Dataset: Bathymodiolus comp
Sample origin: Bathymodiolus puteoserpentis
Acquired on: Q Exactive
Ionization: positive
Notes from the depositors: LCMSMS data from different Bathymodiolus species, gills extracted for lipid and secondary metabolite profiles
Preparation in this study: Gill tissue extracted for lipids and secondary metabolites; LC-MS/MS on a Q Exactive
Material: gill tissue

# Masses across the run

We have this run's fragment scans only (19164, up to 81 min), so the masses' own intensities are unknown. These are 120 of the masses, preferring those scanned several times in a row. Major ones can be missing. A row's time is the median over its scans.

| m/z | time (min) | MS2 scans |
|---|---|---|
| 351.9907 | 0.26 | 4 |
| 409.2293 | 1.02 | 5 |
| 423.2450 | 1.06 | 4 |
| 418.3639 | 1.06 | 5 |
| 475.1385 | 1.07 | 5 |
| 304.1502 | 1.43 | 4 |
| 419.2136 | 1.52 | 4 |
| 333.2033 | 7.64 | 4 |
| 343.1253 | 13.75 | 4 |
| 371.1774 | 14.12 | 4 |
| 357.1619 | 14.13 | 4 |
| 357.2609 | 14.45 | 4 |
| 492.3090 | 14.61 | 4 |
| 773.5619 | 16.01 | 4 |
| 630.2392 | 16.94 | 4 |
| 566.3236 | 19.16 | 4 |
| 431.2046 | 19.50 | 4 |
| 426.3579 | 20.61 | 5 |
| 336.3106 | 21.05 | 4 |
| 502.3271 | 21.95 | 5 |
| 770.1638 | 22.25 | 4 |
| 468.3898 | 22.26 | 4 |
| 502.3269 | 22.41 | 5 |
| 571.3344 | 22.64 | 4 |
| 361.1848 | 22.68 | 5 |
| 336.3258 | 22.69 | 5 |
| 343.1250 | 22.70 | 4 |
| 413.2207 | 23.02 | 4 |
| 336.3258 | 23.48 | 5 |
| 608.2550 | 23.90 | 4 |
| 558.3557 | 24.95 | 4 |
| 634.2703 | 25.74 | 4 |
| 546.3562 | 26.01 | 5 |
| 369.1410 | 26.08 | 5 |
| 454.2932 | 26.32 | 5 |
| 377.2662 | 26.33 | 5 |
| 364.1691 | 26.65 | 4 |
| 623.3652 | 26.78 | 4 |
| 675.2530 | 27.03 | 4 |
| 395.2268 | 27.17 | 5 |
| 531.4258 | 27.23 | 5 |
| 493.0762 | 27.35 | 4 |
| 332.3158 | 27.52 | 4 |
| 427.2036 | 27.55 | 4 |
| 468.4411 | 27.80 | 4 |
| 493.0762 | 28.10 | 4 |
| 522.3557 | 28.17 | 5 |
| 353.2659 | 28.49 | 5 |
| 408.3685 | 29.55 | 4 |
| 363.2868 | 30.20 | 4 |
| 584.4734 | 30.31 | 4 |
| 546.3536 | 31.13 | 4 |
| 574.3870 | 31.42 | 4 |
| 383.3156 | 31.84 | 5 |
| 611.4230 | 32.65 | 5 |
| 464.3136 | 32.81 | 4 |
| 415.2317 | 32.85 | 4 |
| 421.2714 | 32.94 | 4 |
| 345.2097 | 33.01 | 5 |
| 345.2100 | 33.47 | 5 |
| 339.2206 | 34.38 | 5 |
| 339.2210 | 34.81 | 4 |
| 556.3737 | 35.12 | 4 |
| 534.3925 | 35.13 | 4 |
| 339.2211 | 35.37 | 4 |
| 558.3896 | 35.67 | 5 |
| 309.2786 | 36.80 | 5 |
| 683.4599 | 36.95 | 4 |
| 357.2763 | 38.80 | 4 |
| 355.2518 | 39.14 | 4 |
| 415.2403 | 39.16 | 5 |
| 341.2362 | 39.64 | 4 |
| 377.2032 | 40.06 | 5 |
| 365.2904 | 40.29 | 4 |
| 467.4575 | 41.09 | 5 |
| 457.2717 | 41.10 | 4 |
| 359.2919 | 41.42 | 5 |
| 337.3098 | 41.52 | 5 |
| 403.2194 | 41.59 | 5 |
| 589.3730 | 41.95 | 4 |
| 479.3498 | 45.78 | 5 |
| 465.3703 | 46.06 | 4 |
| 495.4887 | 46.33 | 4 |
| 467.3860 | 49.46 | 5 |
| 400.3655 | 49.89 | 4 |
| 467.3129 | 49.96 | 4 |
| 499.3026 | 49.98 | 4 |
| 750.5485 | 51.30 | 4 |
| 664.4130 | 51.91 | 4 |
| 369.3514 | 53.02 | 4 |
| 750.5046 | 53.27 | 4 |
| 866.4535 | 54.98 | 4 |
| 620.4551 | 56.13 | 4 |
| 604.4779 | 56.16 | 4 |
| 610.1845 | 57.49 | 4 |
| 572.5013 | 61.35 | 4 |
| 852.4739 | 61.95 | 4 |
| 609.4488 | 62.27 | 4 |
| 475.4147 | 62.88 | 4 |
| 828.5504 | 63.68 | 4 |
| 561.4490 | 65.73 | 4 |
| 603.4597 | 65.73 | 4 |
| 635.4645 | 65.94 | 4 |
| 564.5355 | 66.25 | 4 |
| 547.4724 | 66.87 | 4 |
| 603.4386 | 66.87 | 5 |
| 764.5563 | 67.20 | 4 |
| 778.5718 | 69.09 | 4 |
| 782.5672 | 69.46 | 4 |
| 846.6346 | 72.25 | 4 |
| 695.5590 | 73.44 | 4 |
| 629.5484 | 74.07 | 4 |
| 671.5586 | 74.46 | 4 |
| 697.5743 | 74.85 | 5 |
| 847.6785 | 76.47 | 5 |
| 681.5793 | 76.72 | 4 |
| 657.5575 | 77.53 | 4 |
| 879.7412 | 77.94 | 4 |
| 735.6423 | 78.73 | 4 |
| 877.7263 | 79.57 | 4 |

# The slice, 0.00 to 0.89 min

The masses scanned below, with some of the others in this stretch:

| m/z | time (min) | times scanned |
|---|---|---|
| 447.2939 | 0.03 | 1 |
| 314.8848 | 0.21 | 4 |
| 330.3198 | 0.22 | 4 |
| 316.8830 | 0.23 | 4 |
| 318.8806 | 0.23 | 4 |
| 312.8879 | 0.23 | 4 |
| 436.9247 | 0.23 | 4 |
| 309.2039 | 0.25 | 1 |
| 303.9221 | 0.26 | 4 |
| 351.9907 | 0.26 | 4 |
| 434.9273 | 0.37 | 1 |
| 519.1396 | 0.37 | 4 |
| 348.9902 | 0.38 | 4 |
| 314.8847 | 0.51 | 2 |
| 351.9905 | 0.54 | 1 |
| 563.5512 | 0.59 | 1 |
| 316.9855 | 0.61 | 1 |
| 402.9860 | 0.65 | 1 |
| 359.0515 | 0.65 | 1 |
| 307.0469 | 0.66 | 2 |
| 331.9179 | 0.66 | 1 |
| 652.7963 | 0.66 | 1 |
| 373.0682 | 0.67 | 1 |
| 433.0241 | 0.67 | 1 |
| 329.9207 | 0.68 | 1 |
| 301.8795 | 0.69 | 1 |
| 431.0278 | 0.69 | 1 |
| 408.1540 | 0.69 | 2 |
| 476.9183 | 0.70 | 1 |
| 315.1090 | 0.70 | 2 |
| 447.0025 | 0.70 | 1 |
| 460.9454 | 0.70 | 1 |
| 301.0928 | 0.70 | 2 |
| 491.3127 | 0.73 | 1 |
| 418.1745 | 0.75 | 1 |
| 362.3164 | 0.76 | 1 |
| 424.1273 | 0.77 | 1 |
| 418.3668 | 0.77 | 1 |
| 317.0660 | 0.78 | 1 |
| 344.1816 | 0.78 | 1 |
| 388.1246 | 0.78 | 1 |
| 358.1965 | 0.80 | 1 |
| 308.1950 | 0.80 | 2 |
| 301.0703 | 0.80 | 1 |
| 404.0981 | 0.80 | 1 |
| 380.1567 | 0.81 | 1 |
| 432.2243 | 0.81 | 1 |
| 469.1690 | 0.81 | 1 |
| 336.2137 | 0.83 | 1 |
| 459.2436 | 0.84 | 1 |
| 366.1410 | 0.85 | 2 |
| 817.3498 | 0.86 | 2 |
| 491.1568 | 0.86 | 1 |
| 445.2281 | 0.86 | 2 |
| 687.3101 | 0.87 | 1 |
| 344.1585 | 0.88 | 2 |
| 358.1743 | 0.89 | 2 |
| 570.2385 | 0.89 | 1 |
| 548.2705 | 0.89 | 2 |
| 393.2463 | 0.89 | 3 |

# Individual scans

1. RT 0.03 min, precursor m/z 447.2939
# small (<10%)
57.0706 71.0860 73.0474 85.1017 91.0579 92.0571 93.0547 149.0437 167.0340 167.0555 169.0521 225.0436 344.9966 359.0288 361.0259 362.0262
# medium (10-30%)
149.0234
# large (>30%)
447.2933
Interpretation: Ion formula C21H44NaO8+; adduct and structure open. Another ion of the same compound would help confirm this.

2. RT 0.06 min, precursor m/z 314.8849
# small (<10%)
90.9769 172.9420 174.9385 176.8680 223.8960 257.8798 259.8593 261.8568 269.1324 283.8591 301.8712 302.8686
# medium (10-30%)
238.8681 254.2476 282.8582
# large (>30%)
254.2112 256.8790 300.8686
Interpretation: Likely inorganic or metal-containing ion.

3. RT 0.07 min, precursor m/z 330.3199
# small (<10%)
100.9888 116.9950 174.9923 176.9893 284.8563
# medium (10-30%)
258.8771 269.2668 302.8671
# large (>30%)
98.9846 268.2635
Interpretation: Best ion formula, uncertain: C19H41N2O2+. What was isolated is the M+1 isotope of that ion.

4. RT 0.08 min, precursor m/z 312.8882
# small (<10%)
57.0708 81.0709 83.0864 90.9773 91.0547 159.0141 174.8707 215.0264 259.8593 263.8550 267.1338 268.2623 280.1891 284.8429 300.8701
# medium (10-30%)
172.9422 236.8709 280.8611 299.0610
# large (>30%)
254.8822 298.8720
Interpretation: Likely inorganic or metal-containing ion.

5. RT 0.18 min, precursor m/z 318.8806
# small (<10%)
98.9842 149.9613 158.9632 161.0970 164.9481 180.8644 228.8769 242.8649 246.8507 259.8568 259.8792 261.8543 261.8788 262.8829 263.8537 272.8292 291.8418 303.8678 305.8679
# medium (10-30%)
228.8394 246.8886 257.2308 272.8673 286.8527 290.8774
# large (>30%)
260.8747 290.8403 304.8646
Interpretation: Likely inorganic or metal-containing ion.

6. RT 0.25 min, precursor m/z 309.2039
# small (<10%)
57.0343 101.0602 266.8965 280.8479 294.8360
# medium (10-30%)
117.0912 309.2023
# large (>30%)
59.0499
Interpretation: Best ion formula, uncertain: C16H30NaO4+. This spectrum alone may not be enough to confirm it.
Peaks: 309.2023 C16H30NaO4+ precursor; 117.0912 C6H13O2+; 59.0499 C3H7O+; 57.0343 C3H5O+

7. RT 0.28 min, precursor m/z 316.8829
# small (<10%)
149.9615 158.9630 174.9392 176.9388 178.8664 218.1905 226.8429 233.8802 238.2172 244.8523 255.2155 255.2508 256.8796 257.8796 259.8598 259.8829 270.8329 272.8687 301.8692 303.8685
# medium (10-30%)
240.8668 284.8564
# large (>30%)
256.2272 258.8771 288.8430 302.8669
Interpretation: Likely inorganic or metal-containing ion.

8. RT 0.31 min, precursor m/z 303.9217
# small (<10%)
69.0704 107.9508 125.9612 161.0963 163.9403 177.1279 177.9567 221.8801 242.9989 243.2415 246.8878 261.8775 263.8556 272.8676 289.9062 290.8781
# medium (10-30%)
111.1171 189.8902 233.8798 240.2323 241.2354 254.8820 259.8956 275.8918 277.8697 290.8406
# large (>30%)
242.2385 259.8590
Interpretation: Likely inorganic or metal-containing ion.

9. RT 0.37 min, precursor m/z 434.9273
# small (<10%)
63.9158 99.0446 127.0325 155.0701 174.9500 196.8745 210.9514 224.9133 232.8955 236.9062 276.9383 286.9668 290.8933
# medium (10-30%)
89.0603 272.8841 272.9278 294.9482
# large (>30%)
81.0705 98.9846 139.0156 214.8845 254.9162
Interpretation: Likely inorganic or metal-containing ion.

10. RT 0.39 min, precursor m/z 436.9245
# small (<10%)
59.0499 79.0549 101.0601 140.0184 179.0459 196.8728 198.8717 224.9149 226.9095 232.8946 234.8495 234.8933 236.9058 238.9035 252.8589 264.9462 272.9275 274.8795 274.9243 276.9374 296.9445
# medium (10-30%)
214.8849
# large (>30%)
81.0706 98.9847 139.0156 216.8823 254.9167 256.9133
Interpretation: Likely inorganic or metal-containing ion.

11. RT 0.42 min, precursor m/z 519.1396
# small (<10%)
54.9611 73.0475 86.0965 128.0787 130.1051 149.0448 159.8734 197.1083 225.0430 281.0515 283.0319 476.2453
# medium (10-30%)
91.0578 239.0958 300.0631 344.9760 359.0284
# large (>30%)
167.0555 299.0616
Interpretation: Likely siloxane background ion.

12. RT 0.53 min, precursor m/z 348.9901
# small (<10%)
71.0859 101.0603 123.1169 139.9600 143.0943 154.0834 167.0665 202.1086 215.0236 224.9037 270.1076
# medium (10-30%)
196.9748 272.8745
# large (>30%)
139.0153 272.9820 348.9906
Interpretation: [M+Na]+ of C9H18Cl3O4P; probably Tris(1-chloro-2-propyl)phosphate, CC(CCl)OP(=O)(OC(C)CCl)OC(C)CCl or a near isomer. Class: Organic phosphoric acids and derivatives.
Possible structures for C9H18Cl3O4P [M+Na]+ (probability): Tris(1-chloro-2-propyl)phosphate, CC(CCl)OP(=O)(OC(C)CCl)OC(C)CCl: 46%; Tris(3-chloropropyl) phosphate, O=P(OCCCCl)(OCCCCl)OCCCCl: 9%; Tris(2-chloropropyl) phosphate, CC(Cl)COP(=O)(OCC(C)Cl)OCC(C)Cl: 6%; bis(1-chloropropan-2-yl) 2-chloropropyl phosphate, CC(Cl)COP(=O)(OC(C)CCl)OC(C)CCl: 5%; not listed: 34%
Peaks: 348.9906 C9H18Cl3NaO4P+ precursor; 272.9820 C6H13Cl2NaO4P+; 123.1169 C9H15+

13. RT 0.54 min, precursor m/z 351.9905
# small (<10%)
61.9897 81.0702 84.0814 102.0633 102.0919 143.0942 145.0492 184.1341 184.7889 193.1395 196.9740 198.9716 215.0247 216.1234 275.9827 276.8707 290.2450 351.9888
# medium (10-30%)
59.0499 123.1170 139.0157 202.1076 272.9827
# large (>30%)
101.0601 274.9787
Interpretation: By mass alone: 123.1170 C9H15+, 101.0601 C5H9O2+, 81.0702 C6H9+, 59.0499 C3H7O+.

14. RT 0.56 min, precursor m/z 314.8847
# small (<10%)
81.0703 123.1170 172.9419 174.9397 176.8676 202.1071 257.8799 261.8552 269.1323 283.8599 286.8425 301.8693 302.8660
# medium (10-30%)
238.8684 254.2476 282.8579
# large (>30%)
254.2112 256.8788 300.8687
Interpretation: Likely inorganic or metal-containing ion.

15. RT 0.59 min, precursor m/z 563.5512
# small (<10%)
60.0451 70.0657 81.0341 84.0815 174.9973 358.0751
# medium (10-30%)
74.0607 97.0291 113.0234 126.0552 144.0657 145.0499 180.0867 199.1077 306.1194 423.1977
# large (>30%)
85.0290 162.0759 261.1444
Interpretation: Best ion formula, uncertain: C36H71N2O2+.

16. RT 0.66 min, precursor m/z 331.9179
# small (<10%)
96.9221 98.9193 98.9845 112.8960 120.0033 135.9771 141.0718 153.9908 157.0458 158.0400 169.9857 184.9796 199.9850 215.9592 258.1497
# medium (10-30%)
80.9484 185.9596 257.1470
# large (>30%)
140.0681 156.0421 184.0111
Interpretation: Likely inorganic or metal-containing ion. This scan alone may not settle the call.

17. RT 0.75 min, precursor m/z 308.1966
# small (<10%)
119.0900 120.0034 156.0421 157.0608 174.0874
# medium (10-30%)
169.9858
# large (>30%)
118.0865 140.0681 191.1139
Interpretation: Best ion formula, uncertain: C16H26N3O3+.
Peaks: 174.0874 C6H12N3O3+; 157.0608 C6H9N2O3+; 118.0865 C5H12NO2+

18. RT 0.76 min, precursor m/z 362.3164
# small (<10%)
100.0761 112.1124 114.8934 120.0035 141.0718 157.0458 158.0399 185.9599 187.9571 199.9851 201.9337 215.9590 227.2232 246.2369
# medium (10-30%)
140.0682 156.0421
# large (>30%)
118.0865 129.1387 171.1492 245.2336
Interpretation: By mass alone: 129.1387 C7H17N2+, 118.0865 C5H12NO2+, 112.1124 C7H14N+, 100.0761 C5H10NO+.

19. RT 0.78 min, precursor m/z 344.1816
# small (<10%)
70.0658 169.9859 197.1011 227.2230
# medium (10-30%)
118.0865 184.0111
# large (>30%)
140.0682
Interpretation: Best ion formula, uncertain: C15H26N3O6+. This scan alone may not settle the call. Some main peaks are unassigned, so the spectrum may be mixed.

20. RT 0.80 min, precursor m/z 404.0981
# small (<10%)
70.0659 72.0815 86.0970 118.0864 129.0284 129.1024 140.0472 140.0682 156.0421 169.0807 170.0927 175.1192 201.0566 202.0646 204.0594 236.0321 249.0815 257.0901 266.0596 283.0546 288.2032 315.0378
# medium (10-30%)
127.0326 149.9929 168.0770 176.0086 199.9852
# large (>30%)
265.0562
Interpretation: By mass alone: 168.0770 C7H10N3O2+. Candidate ion formulas, none certain: C17H18ClF3N3O3+ 0.47.

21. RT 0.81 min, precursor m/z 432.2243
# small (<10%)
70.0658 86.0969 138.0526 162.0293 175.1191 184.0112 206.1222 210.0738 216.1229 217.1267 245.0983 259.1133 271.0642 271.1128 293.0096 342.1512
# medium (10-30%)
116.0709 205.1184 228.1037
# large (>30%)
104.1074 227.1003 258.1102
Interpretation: By mass alone: 116.0709 C5H10NO2+, 104.1074 C5H14NO+. Possible markers: 104.1074 (choline).

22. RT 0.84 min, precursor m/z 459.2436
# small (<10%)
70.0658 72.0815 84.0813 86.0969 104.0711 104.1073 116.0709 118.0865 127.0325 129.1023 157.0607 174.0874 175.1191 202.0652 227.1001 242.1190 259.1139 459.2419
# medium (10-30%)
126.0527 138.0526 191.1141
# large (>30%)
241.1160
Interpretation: By mass alone: 129.1023 C6H13N2O+, 116.0709 C5H10NO2+, 86.0969 C5H12N+, 70.0658 C4H8N+.

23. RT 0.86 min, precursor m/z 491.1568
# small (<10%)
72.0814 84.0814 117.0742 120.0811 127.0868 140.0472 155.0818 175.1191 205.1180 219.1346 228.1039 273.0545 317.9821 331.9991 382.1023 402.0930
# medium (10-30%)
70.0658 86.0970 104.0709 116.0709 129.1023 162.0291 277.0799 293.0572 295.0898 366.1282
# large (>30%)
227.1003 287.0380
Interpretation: By mass alone: 120.0811 C8H10N+, 116.0709 C5H10NO2+, 104.0709 C4H10NO2+, 86.0970 C5H12N+, 84.0814 C5H10N+, 72.0814 C4H10N+, 70.0658 C4H8N+. Possible markers: 70.0658 (proline immonium).

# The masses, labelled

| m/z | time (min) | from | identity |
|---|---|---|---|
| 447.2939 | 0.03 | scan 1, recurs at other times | probably C21H44NaO8+ (perhaps background, or a peak's tail) |
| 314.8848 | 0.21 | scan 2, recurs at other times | probably an inorganic or metal-containing ion (perhaps background, or a peak's tail) |
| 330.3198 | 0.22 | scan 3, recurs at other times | perhaps an isotope peak of C19H41N2O2+ (perhaps background, or a peak's tail) |
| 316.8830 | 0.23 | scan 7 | probably an inorganic or metal-containing ion |
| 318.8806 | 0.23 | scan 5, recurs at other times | probably an inorganic or metal-containing ion (perhaps background, or a peak's tail) |
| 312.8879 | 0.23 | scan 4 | probably an inorganic or metal-containing ion |
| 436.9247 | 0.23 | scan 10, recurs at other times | probably an inorganic or metal-containing ion (perhaps background, or a peak's tail) |
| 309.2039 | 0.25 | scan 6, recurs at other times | tentatively C16H30NaO4+ (perhaps background, or a peak's tail) |
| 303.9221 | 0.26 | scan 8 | probably an inorganic or metal-containing ion |
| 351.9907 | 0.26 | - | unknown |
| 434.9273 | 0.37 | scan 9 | probably an inorganic or metal-containing ion |
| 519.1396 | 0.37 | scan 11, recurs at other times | probably a siloxane background ion (perhaps background, or a peak's tail) |
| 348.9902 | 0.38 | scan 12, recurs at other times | likely Tris(1-chloro-2-propyl)phosphate or an isomer, C9H18Cl3O4P [M+Na]+, usually a lab contaminant (perhaps background, or a peak's tail) |
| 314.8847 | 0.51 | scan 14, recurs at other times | probably an inorganic or metal-containing ion (perhaps background, or a peak's tail) |
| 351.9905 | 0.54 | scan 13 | unknown |
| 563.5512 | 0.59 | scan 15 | tentatively C36H71N2O2+ |
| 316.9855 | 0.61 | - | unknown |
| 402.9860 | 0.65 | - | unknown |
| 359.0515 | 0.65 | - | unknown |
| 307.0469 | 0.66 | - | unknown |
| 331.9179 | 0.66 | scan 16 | probably an inorganic or metal-containing ion |
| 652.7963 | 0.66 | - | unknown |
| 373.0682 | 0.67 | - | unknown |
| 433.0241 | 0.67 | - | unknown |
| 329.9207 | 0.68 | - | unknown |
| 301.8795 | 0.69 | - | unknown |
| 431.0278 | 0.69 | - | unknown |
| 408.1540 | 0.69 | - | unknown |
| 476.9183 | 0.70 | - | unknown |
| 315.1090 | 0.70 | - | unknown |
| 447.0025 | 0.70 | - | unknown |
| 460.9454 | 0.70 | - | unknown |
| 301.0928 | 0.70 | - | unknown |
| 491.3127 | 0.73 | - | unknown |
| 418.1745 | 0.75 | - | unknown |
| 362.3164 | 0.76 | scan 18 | unknown |
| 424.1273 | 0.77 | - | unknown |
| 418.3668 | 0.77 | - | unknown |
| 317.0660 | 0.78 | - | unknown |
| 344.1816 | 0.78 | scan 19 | tentatively C15H26N3O6+ (the spectrum may be mixed) |
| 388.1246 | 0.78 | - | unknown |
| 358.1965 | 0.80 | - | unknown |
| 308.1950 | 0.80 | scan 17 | tentatively C16H26N3O3+ |
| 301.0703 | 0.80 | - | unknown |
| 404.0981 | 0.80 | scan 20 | unknown |
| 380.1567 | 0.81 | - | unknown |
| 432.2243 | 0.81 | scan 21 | unknown |
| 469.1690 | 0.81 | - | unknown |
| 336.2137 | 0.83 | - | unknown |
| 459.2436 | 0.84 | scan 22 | unknown |
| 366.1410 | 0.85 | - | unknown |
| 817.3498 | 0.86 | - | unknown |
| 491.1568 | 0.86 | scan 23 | unknown |
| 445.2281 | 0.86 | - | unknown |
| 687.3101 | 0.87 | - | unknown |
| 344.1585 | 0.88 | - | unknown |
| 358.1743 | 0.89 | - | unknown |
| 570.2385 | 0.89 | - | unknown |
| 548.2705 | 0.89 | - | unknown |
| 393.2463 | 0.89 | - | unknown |